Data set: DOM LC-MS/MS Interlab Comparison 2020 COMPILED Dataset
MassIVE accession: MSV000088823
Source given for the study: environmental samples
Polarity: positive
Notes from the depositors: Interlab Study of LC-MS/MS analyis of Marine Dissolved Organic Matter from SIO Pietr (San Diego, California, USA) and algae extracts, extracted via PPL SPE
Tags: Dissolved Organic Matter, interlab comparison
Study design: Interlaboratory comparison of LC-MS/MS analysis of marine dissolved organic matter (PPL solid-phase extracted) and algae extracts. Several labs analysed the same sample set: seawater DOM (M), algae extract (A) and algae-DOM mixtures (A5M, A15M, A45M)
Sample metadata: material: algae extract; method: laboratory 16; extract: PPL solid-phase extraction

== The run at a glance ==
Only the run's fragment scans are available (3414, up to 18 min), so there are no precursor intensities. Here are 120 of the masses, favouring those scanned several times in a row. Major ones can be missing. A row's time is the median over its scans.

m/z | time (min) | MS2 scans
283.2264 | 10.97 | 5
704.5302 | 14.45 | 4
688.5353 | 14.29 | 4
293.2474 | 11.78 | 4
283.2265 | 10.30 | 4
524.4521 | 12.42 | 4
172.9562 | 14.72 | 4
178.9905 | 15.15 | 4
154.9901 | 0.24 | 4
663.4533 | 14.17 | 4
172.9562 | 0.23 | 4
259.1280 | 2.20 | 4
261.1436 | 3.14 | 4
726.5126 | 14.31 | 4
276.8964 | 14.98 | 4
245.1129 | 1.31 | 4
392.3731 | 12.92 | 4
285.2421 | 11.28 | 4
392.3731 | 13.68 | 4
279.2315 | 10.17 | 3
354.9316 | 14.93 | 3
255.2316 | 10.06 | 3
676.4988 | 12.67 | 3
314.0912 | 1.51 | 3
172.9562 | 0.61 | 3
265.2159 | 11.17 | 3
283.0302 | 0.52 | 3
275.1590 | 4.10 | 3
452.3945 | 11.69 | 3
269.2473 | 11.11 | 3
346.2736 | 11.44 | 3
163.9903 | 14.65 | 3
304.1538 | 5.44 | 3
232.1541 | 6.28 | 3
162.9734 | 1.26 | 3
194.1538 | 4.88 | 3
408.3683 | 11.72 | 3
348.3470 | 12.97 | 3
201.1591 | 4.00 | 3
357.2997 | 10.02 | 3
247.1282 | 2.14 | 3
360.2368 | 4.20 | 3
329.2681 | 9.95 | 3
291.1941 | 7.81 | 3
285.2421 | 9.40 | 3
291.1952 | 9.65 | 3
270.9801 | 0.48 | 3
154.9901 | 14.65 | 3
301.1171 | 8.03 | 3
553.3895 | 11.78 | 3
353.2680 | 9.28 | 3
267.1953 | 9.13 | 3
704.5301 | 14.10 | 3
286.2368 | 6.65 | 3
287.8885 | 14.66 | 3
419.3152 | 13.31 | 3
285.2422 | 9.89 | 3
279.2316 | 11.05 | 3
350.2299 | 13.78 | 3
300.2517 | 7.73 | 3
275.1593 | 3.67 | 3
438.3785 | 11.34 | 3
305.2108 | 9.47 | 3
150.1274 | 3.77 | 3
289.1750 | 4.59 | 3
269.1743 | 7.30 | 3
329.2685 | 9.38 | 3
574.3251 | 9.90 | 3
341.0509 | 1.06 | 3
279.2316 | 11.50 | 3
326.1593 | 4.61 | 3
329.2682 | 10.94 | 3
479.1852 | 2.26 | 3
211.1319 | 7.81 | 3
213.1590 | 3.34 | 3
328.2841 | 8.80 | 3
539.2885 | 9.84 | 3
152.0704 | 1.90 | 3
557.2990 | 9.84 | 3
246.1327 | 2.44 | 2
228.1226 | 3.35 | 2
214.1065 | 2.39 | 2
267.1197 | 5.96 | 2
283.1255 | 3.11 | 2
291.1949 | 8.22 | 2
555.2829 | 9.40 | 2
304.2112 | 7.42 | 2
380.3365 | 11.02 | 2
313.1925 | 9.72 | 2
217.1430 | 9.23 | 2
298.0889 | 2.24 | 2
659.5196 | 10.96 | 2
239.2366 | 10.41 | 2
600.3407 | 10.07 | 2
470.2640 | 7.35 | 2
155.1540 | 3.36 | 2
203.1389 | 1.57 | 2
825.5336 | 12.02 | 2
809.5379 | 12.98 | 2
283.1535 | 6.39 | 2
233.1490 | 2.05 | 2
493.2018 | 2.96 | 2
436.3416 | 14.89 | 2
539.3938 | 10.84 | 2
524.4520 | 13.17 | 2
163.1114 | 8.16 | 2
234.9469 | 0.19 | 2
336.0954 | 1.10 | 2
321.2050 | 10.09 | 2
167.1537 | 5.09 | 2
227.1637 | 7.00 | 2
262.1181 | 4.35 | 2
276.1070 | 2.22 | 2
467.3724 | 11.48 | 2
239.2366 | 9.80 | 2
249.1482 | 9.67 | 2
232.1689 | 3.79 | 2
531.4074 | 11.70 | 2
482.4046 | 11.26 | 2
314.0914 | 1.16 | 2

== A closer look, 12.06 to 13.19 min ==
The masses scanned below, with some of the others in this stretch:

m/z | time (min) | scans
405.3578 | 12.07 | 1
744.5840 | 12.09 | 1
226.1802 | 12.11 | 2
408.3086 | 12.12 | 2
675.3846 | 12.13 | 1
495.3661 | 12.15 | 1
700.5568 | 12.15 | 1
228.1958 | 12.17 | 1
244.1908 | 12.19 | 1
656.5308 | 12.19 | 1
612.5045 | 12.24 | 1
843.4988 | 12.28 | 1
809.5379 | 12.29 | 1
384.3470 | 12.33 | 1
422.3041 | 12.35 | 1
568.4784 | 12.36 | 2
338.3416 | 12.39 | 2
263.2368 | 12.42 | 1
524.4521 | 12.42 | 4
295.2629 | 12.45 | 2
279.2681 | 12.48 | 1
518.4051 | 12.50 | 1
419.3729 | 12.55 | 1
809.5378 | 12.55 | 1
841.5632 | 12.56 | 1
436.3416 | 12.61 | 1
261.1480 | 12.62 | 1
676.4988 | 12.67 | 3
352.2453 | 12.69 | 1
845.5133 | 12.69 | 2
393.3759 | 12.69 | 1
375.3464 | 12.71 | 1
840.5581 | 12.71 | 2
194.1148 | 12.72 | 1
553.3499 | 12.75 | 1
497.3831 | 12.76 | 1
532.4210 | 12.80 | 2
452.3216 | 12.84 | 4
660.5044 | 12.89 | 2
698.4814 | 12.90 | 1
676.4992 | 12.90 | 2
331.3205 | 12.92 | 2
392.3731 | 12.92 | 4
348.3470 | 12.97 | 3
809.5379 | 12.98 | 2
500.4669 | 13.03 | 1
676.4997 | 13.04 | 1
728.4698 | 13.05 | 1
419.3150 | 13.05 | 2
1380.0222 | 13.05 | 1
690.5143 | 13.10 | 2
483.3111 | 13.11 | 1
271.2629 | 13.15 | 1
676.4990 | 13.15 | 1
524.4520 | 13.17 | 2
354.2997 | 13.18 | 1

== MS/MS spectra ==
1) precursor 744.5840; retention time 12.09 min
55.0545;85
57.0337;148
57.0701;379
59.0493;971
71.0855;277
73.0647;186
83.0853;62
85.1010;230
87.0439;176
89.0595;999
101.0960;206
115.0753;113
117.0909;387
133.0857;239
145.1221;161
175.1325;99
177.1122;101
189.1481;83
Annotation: Ion C38H82NO12+, likely [M+NH4]+ of C38H78O12; structure open. Class: Organooxygen compounds.
Candidates for C38H78O12 [M+NH4]+, with the chance of each:
- CCCCCCCCCCCCCCCCOCCOCCOCCOCCOCCOCCOCCOCCOCCOCCOCCO: 0.50
- something else: 0.50
Annotated peaks:
- m/z 189.1481 C10H21O3+
- m/z 177.1122 C8H17O4+
- m/z 175.1325 C9H19O3+
- m/z 145.1221 C8H17O2+
- m/z 133.0857 C6H13O3+
- m/z 117.0909 C6H13O2+
- m/z 115.0753 C6H11O2+
- m/z 101.0960 C6H13O+
- m/z 89.0595 C4H9O2+
- m/z 87.0439 C4H7O2+
- m/z 85.1010 C6H13+
- m/z 83.0853 C6H11+
- m/z 73.0647 C4H9O+
- m/z 71.0855 C5H11+
- m/z 59.0493 C3H7O+
- m/z 57.0701 C4H9+
- m/z 57.0337 C3H5O+
- m/z 55.0545 C4H7+

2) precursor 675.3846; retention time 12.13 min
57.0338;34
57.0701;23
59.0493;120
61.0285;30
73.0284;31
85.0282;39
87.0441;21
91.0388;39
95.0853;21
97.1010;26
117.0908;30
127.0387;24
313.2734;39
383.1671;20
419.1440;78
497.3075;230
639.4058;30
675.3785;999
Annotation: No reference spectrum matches. No formula scored well. Losses from the precursor: HCl to 639.4058. Fragments with one fitting formula: 127.0387 C6H7O3+, 117.0908 C6H13O2+, 97.1010 C7H13+, 95.0853 C7H11+, 91.0388 C3H7O3+, 87.0441 C4H7O2+, 85.0282 C4H5O2+, 73.0284 C3H5O2+, 61.0285 C2H5O2+, 59.0493 C3H7O+, 57.0701 C4H9+, 57.0338 C3H5O+.

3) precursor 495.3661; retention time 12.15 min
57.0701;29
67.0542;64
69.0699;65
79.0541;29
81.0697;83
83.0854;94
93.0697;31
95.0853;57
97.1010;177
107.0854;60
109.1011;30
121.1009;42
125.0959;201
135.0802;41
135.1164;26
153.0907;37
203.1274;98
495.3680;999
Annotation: Ion formula probably C29H51O6+.
Annotated peaks:
- m/z 495.3680 C29H51O6+ (precursor)
- m/z 203.1274 C10H19O4+
- m/z 153.0907 C9H13O2+
- m/z 135.1164 C10H15+
- m/z 135.0802 C9H11O+
- m/z 125.0959 C8H13O+
- m/z 121.1009 C9H13+
- m/z 109.1011 C8H13+
- m/z 107.0854 C8H11+
- m/z 97.1010 C7H13+
- m/z 95.0853 C7H11+
- m/z 93.0697 C7H9+
- m/z 83.0854 C6H11+
- m/z 81.0697 C6H9+
- m/z 79.0541 C6H7+
- m/z 69.0699 C5H9+
- m/z 67.0542 C5H7+
- m/z 57.0701 C4H9+

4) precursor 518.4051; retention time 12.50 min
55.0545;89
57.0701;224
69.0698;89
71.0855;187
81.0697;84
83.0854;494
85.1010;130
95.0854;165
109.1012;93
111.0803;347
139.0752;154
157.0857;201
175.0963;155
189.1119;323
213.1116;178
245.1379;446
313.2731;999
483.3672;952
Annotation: Ion formula probably C28H56NO7+.
Annotated peaks:
- m/z 483.3672 C28H51O6+ (loss of H2O + NH3)
- m/z 313.2731 C19H37O3+
- m/z 245.1379 C12H21O5+
- m/z 213.1116 C11H17O4+
- m/z 189.1119 C9H17O4+
- m/z 175.0963 C8H15O4+
- m/z 157.0857 C8H13O3+
- m/z 139.0752 C8H11O2+
- m/z 111.0803 C7H11O+
- m/z 109.1012 C8H13+
- m/z 95.0854 C7H11+
- m/z 85.1010 C6H13+
- m/z 83.0854 C6H11+
- m/z 81.0697 C6H9+
- m/z 71.0855 C5H11+
- m/z 69.0698 C5H9+
- m/z 57.0701 C4H9+
- m/z 55.0545 C4H7+

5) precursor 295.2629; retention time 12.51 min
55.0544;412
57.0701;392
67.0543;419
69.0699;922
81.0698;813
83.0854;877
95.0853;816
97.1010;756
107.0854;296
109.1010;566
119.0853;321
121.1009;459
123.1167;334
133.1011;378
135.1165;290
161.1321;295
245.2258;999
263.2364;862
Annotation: A weak lead: FA 18:1;O methyl ester, C19H36O3, [M+H-H2O]+.
Annotated peaks:
- m/z 263.2364 C18H31O+ (loss of CH4O)
- m/z 245.2258 C18H29+
- m/z 161.1321 C12H17+
- m/z 135.1165 C10H15+
- m/z 133.1011 C10H13+
- m/z 123.1167 C9H15+
- m/z 121.1009 C9H13+
- m/z 119.0853 C9H11+
- m/z 109.1010 C8H13+
- m/z 107.0854 C8H11+
- m/z 97.1010 C7H13+
- m/z 95.0853 C7H11+
- m/z 83.0854 C6H11+
- m/z 81.0698 C6H9+
- m/z 69.0699 C5H9+
- m/z 67.0543 C5H7+
- m/z 57.0701 C4H9+
- m/z 55.0544 C4H7+

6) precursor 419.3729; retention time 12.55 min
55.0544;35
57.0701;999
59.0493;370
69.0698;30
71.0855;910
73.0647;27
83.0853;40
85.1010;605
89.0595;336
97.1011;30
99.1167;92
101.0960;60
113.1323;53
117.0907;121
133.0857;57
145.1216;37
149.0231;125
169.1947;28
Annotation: [M+H]+ of C24H50O5; a weak lead is CCCCCCCCCCCCOCC(C)OCC(C)OCC(C)OCC(C)O or something close to it. Class: Organooxygen compounds.
Candidates for C24H50O5 [M+H]+, with the chance of each:
- CCCCCCCCCCCCOCC(C)OCC(C)OCC(C)OCC(C)O: 0.33
- 2-[2-[2-(2-dodecoxypropoxy)propoxy]propoxy]propan-1-ol, CCCCCCCCCCCCOC(C)COC(C)COC(C)COC(C)CO: 0.20
- something else: 0.47
Annotated peaks:
- m/z 117.0907 C6H13O2+
- m/z 113.1323 C8H17+
- m/z 101.0960 C6H13O+
- m/z 99.1167 C7H15+
- m/z 85.1010 C6H13+
- m/z 71.0855 C5H11+
- m/z 59.0493 C3H7O+
- m/z 57.0701 C4H9+

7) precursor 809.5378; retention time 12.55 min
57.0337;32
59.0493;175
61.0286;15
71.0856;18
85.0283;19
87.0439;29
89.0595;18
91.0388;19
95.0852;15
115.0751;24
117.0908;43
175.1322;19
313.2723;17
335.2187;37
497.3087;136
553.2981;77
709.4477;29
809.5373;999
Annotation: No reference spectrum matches. No formula scored well. Fragments with one fitting formula: 117.0908 C6H13O2+, 115.0751 C6H11O2+, 95.0852 C7H11+, 91.0388 C3H7O3+, 89.0595 C4H9O2+, 87.0439 C4H7O2+, 85.0283 C4H5O2+, 71.0856 C5H11+, 61.0286 C2H5O2+, 59.0493 C3H7O+, 57.0337 C3H5O+.

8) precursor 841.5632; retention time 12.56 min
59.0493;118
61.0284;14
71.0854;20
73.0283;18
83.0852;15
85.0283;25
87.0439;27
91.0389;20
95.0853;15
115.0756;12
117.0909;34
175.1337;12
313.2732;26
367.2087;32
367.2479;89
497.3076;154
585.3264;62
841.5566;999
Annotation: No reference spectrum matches. No formula scored well. Fragments with one fitting formula: 117.0909 C6H13O2+, 115.0756 C6H11O2+, 95.0853 C7H11+, 91.0389 C3H7O3+, 87.0439 C4H7O2+, 85.0283 C4H5O2+, 83.0852 C6H11+, 73.0283 C3H5O2+, 71.0854 C5H11+, 61.0284 C2H5O2+, 59.0493 C3H7O+.

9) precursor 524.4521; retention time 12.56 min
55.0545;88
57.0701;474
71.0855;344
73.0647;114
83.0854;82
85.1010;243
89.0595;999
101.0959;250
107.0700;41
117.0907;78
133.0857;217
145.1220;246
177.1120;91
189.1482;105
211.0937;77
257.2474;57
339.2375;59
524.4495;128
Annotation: Likely CCCCCCCCCCCCOCCOCCOCCOCCOCCOCCOCCCC or a close isomer (C28H58O7, [M+NH4]+). Class: Organooxygen compounds.
Annotated peaks:
- m/z 524.4495 C28H62NO7+ (precursor)
- m/z 339.2375 C16H35O7+
- m/z 257.2474 C16H33O2+
- m/z 189.1482 C10H21O3+
- m/z 145.1220 C8H17O2+
- m/z 117.0907 C6H13O2+
- m/z 107.0700 C4H11O3+
- m/z 101.0959 C6H13O+
- m/z 85.1010 C6H13+
- m/z 83.0854 C6H11+
- m/z 73.0647 C4H9O+
- m/z 71.0855 C5H11+
- m/z 57.0701 C4H9+
- m/z 55.0545 C4H7+

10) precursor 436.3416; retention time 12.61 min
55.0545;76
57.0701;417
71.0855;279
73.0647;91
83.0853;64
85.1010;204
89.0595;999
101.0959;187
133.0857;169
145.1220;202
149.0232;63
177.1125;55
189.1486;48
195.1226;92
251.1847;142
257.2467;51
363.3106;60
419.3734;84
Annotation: Ion formula probably C26H46NO4+.
Annotated peaks:
- m/z 257.2467 C16H33O2+
- m/z 189.1486 C10H21O3+
- m/z 149.0232 C8H5O3+
- m/z 145.1220 C8H17O2+
- m/z 101.0959 C6H13O+
- m/z 85.1010 C6H13+
- m/z 83.0853 C6H11+
- m/z 73.0647 C4H9O+
- m/z 71.0855 C5H11+
- m/z 57.0701 C4H9+
- m/z 55.0545 C4H7+

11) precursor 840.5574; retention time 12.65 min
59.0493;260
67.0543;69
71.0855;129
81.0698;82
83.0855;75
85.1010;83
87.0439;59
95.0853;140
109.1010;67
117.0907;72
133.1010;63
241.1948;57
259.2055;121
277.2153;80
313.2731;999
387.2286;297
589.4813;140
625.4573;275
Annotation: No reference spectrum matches. No formula scored well. Fragments with one fitting formula: 133.1010 C10H13+, 117.0907 C6H13O2+, 109.1010 C8H13+, 95.0853 C7H11+, 87.0439 C4H7O2+, 85.1010 C6H13+, 83.0855 C6H11+, 81.0698 C6H9+, 71.0855 C5H11+, 67.0543 C5H7+, 59.0493 C3H7O+.

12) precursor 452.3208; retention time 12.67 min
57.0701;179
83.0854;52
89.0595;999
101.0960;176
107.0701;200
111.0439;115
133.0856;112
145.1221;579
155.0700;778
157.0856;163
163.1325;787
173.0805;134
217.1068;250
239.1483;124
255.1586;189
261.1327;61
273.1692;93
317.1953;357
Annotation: [M+NH4]+ of C22H42O8, probably Bis[2-(2-butoxyethoxy)ethyl] hexandioate, CCCCOCCOCCOC(=O)CCCCC(=O)OCCOCCOCCCC.
Candidates for C22H42O8 [M+NH4]+, with the chance of each:
- Bis[2-(2-butoxyethoxy)ethyl] hexandioate, CCCCOCCOCCOC(=O)CCCCC(=O)OCCOCCOCCCC: 0.72
- something else: 0.28
Annotated peaks:
- m/z 239.1483 C10H23O6+
- m/z 217.1068 C10H17O5+
- m/z 173.0805 C8H13O4+
- m/z 163.1325 C8H19O3+
- m/z 157.0856 C8H13O3+
- m/z 155.0700 C8H11O3+
- m/z 145.1221 C8H17O2+
- m/z 133.0856 C6H13O3+
- m/z 111.0439 C6H7O2+
- m/z 107.0701 C4H11O3+
- m/z 101.0960 C6H13O+
- m/z 89.0595 C4H9O2+
- m/z 83.0854 C6H11+
- m/z 57.0701 C4H9+

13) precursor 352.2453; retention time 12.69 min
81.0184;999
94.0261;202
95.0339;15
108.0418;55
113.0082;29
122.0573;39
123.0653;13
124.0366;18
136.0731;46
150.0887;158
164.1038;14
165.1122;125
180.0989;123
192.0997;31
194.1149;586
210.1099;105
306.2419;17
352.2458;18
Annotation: Ion C18H35NNaO4+, likely [M+Na]+ of C18H35NO4; structure open.
Candidates for C18H35NO4 [M+Na]+, with the chance of each:
- CCCCCCCCC1OOC(CCCCCCCC(N)=O)O1 (in silico): 0.19
- something else: 0.81
Annotated peaks:
- m/z 352.2458 C18H35NNaO4+ (precursor)
- m/z 210.1099 C9H17NNaO3+
- m/z 194.1149 C9H17NNaO2+
- m/z 180.0989 C8H15NNaO2+
- m/z 165.1122 C7H17O4+
- m/z 150.0887 C7H13NNaO+
- m/z 136.0731 C6H11NNaO+
- m/z 108.0418 C4H7NNaO+
- m/z 94.0261 C3H5NNaO+

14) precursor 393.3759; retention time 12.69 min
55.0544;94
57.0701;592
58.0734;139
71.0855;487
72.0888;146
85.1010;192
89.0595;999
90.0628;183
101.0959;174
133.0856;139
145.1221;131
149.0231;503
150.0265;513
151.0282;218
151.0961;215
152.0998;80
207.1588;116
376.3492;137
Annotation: Ion C22H50NO4+, likely [M+NH4]+ of C22H46O4; structure open. What was isolated is the M+1 isotope of that ion.

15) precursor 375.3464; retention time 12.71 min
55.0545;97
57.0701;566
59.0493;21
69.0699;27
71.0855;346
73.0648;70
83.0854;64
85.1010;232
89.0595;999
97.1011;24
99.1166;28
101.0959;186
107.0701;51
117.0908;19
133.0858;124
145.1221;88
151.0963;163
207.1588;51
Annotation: [M+H]+ of C22H46O4; a weak lead is 1-[2-[2-(2-butoxyethoxy)ethoxy]ethoxy]dodecane, CCCCCCCCCCCCOCCOCCOCCOCCCC or something close to it. Class: Organooxygen compounds.
Annotated peaks:
- m/z 207.1588 C10H23O4+
- m/z 151.0963 C6H15O4+
- m/z 145.1221 C8H17O2+
- m/z 107.0701 C4H11O3+
- m/z 101.0959 C6H13O+
- m/z 85.1010 C6H13+
- m/z 83.0854 C6H11+
- m/z 73.0648 C4H9O+
- m/z 71.0855 C5H11+
- m/z 57.0701 C4H9+
- m/z 55.0545 C4H7+

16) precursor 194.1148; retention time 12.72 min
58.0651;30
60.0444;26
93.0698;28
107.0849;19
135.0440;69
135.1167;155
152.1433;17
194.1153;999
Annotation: Composition C9H17NNaO2+; not identified further. Another ion of the same compound would help confirm this.

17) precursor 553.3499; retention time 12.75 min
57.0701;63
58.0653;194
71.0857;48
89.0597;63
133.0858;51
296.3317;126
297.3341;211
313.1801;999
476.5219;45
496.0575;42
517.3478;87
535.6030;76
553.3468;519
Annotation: Composition C29H54KO7+; not identified further. Another ion of the same compound would help confirm this.

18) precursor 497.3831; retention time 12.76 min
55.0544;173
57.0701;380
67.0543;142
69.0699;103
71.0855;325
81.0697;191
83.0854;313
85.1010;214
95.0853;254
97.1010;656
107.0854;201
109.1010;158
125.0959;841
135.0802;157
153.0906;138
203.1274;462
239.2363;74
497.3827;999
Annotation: Ion formula probably C29H53O6+.
Annotated peaks:
- m/z 497.3827 C29H53O6+ (precursor)
- m/z 239.2363 C16H31O+
- m/z 203.1274 C10H19O4+
- m/z 153.0906 C9H13O2+
- m/z 135.0802 C9H11O+
- m/z 125.0959 C8H13O+
- m/z 109.1010 C8H13+
- m/z 107.0854 C8H11+
- m/z 97.1010 C7H13+
- m/z 95.0853 C7H11+
- m/z 85.1010 C6H13+
- m/z 83.0854 C6H11+
- m/z 81.0697 C6H9+
- m/z 71.0855 C5H11+
- m/z 69.0699 C5H9+
- m/z 67.0543 C5H7+
- m/z 57.0701 C4H9+
- m/z 55.0544 C4H7+

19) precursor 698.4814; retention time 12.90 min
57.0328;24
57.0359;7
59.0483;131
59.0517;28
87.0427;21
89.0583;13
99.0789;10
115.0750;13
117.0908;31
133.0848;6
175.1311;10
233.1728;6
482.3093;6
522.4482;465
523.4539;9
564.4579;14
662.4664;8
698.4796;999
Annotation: Ion C36H69NNaO10+, likely [M+Na]+ of C36H69NO10; structure open. Another ion of the same compound would help confirm this.
Annotated peaks:
- m/z 698.4796 C36H69NNaO10+ (precursor)
- m/z 522.4482 C30H61NNaO4+
- m/z 117.0908 C6H13O2+
- m/z 59.0483 C3H7O+
- m/z 57.0328 C3H5O+

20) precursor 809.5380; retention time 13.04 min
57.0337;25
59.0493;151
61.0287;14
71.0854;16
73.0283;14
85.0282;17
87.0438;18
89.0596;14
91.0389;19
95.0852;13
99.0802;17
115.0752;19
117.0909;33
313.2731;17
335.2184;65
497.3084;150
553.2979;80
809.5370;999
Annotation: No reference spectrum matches. No formula scored well. Fragments with one fitting formula: 117.0909 C6H13O2+, 115.0752 C6H11O2+, 99.0802 C6H11O+, 95.0852 C7H11+, 91.0389 C3H7O3+, 89.0596 C4H9O2+, 87.0438 C4H7O2+, 85.0282 C4H5O2+, 73.0283 C3H5O2+, 71.0854 C5H11+, 61.0287 C2H5O2+, 59.0493 C3H7O+, 57.0337 C3H5O+.

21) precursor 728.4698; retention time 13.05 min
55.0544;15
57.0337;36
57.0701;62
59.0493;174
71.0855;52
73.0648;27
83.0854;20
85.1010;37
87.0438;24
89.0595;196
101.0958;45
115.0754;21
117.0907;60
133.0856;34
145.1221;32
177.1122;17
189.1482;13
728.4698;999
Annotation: Probably HexCer 31:1;O4, C37H71NO10, as [M+K]+. Another ion of the same compound would help confirm this.
Annotated peaks:
- m/z 728.4698 C37H71KNO10+ (precursor)
- m/z 189.1482 C10H21O3+
- m/z 145.1221 C8H17O2+
- m/z 117.0907 C6H13O2+
- m/z 115.0754 C6H11O2+
- m/z 101.0958 C6H13O+
- m/z 87.0438 C4H7O2+
- m/z 85.1010 C6H13+
- m/z 83.0854 C6H11+
- m/z 73.0648 C4H9O+
- m/z 71.0855 C5H11+
- m/z 59.0493 C3H7O+
- m/z 57.0701 C4H9+
- m/z 57.0337 C3H5O+
- m/z 55.0544 C4H7+

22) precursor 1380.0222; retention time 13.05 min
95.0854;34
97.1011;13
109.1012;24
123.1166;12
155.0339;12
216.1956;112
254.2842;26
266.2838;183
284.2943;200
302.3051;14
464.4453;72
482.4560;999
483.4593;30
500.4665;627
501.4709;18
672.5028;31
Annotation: Probably HexCer 31:1;O4, C37H71NO10, as [2M+H]+. Another ion of the same compound would help confirm this.
Annotated peaks:
- m/z 500.4665 C30H62NO4+
- m/z 482.4560 C30H60NO3+
- m/z 464.4453 C30H58NO2+
- m/z 284.2943 C18H38NO+
- m/z 266.2838 C18H36N+
- m/z 216.1956 C12H26NO2+

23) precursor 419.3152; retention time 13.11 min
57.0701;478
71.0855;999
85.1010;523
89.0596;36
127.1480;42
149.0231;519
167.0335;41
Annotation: Ion C26H43O4+, likely [M+H]+ of C26H42O4; structure open. Class: Benzene and substituted derivatives.
Annotated peaks:
- m/z 167.0335 C8H7O4+
- m/z 149.0231 C8H5O3+
- m/z 127.1480 C9H19+
- m/z 85.1010 C6H13+
- m/z 71.0855 C5H11+
- m/z 57.0701 C4H9+

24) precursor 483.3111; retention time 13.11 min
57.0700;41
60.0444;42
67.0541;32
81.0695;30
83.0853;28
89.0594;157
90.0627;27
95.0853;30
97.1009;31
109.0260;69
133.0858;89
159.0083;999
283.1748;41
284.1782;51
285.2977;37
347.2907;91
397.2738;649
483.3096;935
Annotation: Ion formula probably C25H48NaO5S+.
Annotated peaks:
- m/z 483.3096 C25H48NaO5S+ (precursor)
- m/z 397.2738 C21H42NaO3S+ (loss of C4H6O2)
- m/z 347.2907 C21H40NaO2+
- m/z 109.0260 C4H6NaO2+
- m/z 57.0700 C4H9+

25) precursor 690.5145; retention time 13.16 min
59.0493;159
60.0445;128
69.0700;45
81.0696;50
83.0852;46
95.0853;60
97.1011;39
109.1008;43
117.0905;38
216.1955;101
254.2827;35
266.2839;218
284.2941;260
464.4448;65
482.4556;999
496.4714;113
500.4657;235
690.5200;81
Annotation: Comes out with scan 21, and the two masses fit one molecule, C37H71NO10, as [M+K]+ there and [M+H]+ here. Probably HexCer 31:1;O4, C37H71NO10, as [M+H]+.
Annotated peaks:
- m/z 690.5200 C37H72NO10+ (precursor)
- m/z 500.4657 C30H62NO4+
- m/z 496.4714 C31H62NO3+
- m/z 482.4556 C30H60NO3+
- m/z 464.4448 C30H58NO2+
- m/z 284.2941 C18H38NO+
- m/z 266.2839 C18H36N+
- m/z 216.1955 C12H26NO2+
- m/z 109.1008 C8H13+
- m/z 95.0853 C7H11+
- m/z 83.0852 C6H11+
- m/z 81.0696 C6H9+
- m/z 69.0700 C5H9+
- m/z 60.0445 C2H6NO+
- m/z 59.0493 C3H7O+

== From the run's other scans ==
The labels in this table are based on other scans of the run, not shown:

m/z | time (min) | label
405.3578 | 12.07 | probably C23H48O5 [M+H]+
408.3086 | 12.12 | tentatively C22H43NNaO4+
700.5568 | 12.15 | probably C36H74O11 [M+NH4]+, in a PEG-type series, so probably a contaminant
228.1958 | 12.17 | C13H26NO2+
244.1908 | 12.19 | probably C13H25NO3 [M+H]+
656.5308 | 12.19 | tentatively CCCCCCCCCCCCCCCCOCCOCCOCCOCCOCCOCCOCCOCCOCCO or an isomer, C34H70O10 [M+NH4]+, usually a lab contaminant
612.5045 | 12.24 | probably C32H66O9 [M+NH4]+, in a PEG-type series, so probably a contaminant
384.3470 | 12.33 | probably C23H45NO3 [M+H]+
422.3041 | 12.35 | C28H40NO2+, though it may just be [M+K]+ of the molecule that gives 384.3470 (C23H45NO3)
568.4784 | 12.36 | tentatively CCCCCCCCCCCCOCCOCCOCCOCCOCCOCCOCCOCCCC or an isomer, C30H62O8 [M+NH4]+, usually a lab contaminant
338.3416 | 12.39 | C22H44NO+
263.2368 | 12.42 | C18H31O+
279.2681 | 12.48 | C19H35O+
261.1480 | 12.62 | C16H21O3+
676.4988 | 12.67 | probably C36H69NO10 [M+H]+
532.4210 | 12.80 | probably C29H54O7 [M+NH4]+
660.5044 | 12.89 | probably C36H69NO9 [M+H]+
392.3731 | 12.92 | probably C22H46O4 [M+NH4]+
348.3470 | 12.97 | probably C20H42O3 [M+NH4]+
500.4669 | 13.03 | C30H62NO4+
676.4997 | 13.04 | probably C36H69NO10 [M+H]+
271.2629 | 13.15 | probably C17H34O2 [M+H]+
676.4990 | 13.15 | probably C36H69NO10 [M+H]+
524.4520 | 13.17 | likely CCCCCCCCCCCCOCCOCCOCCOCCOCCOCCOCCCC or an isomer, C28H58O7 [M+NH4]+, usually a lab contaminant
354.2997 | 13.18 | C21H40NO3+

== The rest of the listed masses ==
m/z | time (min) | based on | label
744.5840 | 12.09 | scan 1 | probably C38H78O12 [M+NH4]+, in a PEG-type series, so probably a contaminant
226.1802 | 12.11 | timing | probably [M+H-H2O]+ of the molecule that gives 244.1908 (C13H25NO3)
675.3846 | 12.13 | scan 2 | unknown
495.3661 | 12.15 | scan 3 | tentatively C29H51O6+
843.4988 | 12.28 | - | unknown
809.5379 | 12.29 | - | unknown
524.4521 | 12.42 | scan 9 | likely CCCCCCCCCCCCOCCOCCOCCOCCOCCOCCOCCCC or an isomer, C28H58O7 [M+NH4]+, usually a lab contaminant
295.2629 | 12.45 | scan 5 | tentatively FA 18:1;O methyl ester, C19H36O3 [M+H-H2O]+
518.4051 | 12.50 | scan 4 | tentatively C28H56NO7+
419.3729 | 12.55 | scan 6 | tentatively CCCCCCCCCCCCOCC(C)OCC(C)OCC(C)OCC(C)O or an isomer, C24H50O5 [M+H]+, usually a lab contaminant
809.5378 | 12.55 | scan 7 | unknown
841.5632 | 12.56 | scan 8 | unknown
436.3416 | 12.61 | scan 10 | tentatively C26H46NO4+
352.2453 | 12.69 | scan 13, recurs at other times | probably C18H35NO4 [M+Na]+ (perhaps background, or a peak's tail)
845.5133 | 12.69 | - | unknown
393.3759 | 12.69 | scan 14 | perhaps an isotope peak of C22H50NO4+
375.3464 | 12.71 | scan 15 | tentatively 1-[2-[2-(2-butoxyethoxy)ethoxy]ethoxy]dodecane or an isomer, C22H46O4 [M+H]+, usually a lab contaminant
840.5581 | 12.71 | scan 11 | unknown
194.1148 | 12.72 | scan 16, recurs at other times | probably C9H17NNaO2+ (perhaps background, or a peak's tail)
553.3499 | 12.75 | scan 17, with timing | probably [M+K]+ of the molecule that gives 532.4210 (C29H54O7)
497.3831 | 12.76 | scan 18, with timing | probably [M+H-H2O]+ of the molecule that gives 532.4210 (C29H54O7)
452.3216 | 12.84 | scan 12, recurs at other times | likely Bis[2-(2-butoxyethoxy)ethyl] hexandioate, C22H42O8 [M+NH4]+, usually a lab contaminant (perhaps background, or a peak's tail)
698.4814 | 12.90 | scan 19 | probably C36H69NO10 [M+Na]+
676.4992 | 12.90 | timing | probably [M+H]+ of the molecule that gives 698.4814 (C36H69NO10)
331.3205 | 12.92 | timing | probably [M+H]+ of the molecule that gives 348.3470 (C20H42O3)
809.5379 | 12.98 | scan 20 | unknown
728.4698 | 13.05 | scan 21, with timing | probably [M+K]+ of the molecule that gives 690.5143 (likely HexCer 31:1;O4)
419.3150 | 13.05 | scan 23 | probably C26H42O4 [M+H]+
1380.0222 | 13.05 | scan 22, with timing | probably [2M+H]+ of the molecule that gives 690.5143 (likely HexCer 31:1;O4)
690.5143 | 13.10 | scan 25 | likely HexCer 31:1;O4, C37H71NO10 [M+H]+
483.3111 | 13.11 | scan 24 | tentatively C25H48NaO5S+

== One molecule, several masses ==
- At 12.19 min, 2 masses probably come from one molecule, C13H25NO3: 244.1908 [M+H]+ and 226.1802 [M+H-H2O]+.
- At 12.80 min, 3 masses probably come from one molecule, C29H54O7: 532.4210 [M+NH4]+, 553.3499 [M+K]+ and 497.3831 [M+H-H2O]+.
- At 12.90 min, 2 masses probably come from one molecule, C36H69NO10: 698.4814 [M+Na]+ and 676.4992 [M+H]+.
- At 12.97 min, 2 masses probably come from one molecule, C20H42O3: 348.3470 [M+NH4]+ and 331.3205 [M+H]+.
- At 13.10 min, 3 masses probably come from one molecule, likely HexCer 31:1;O4 (C37H71NO10): 690.5143 [M+H]+, 728.4698 [M+K]+ and 1380.0222 [2M+H]+.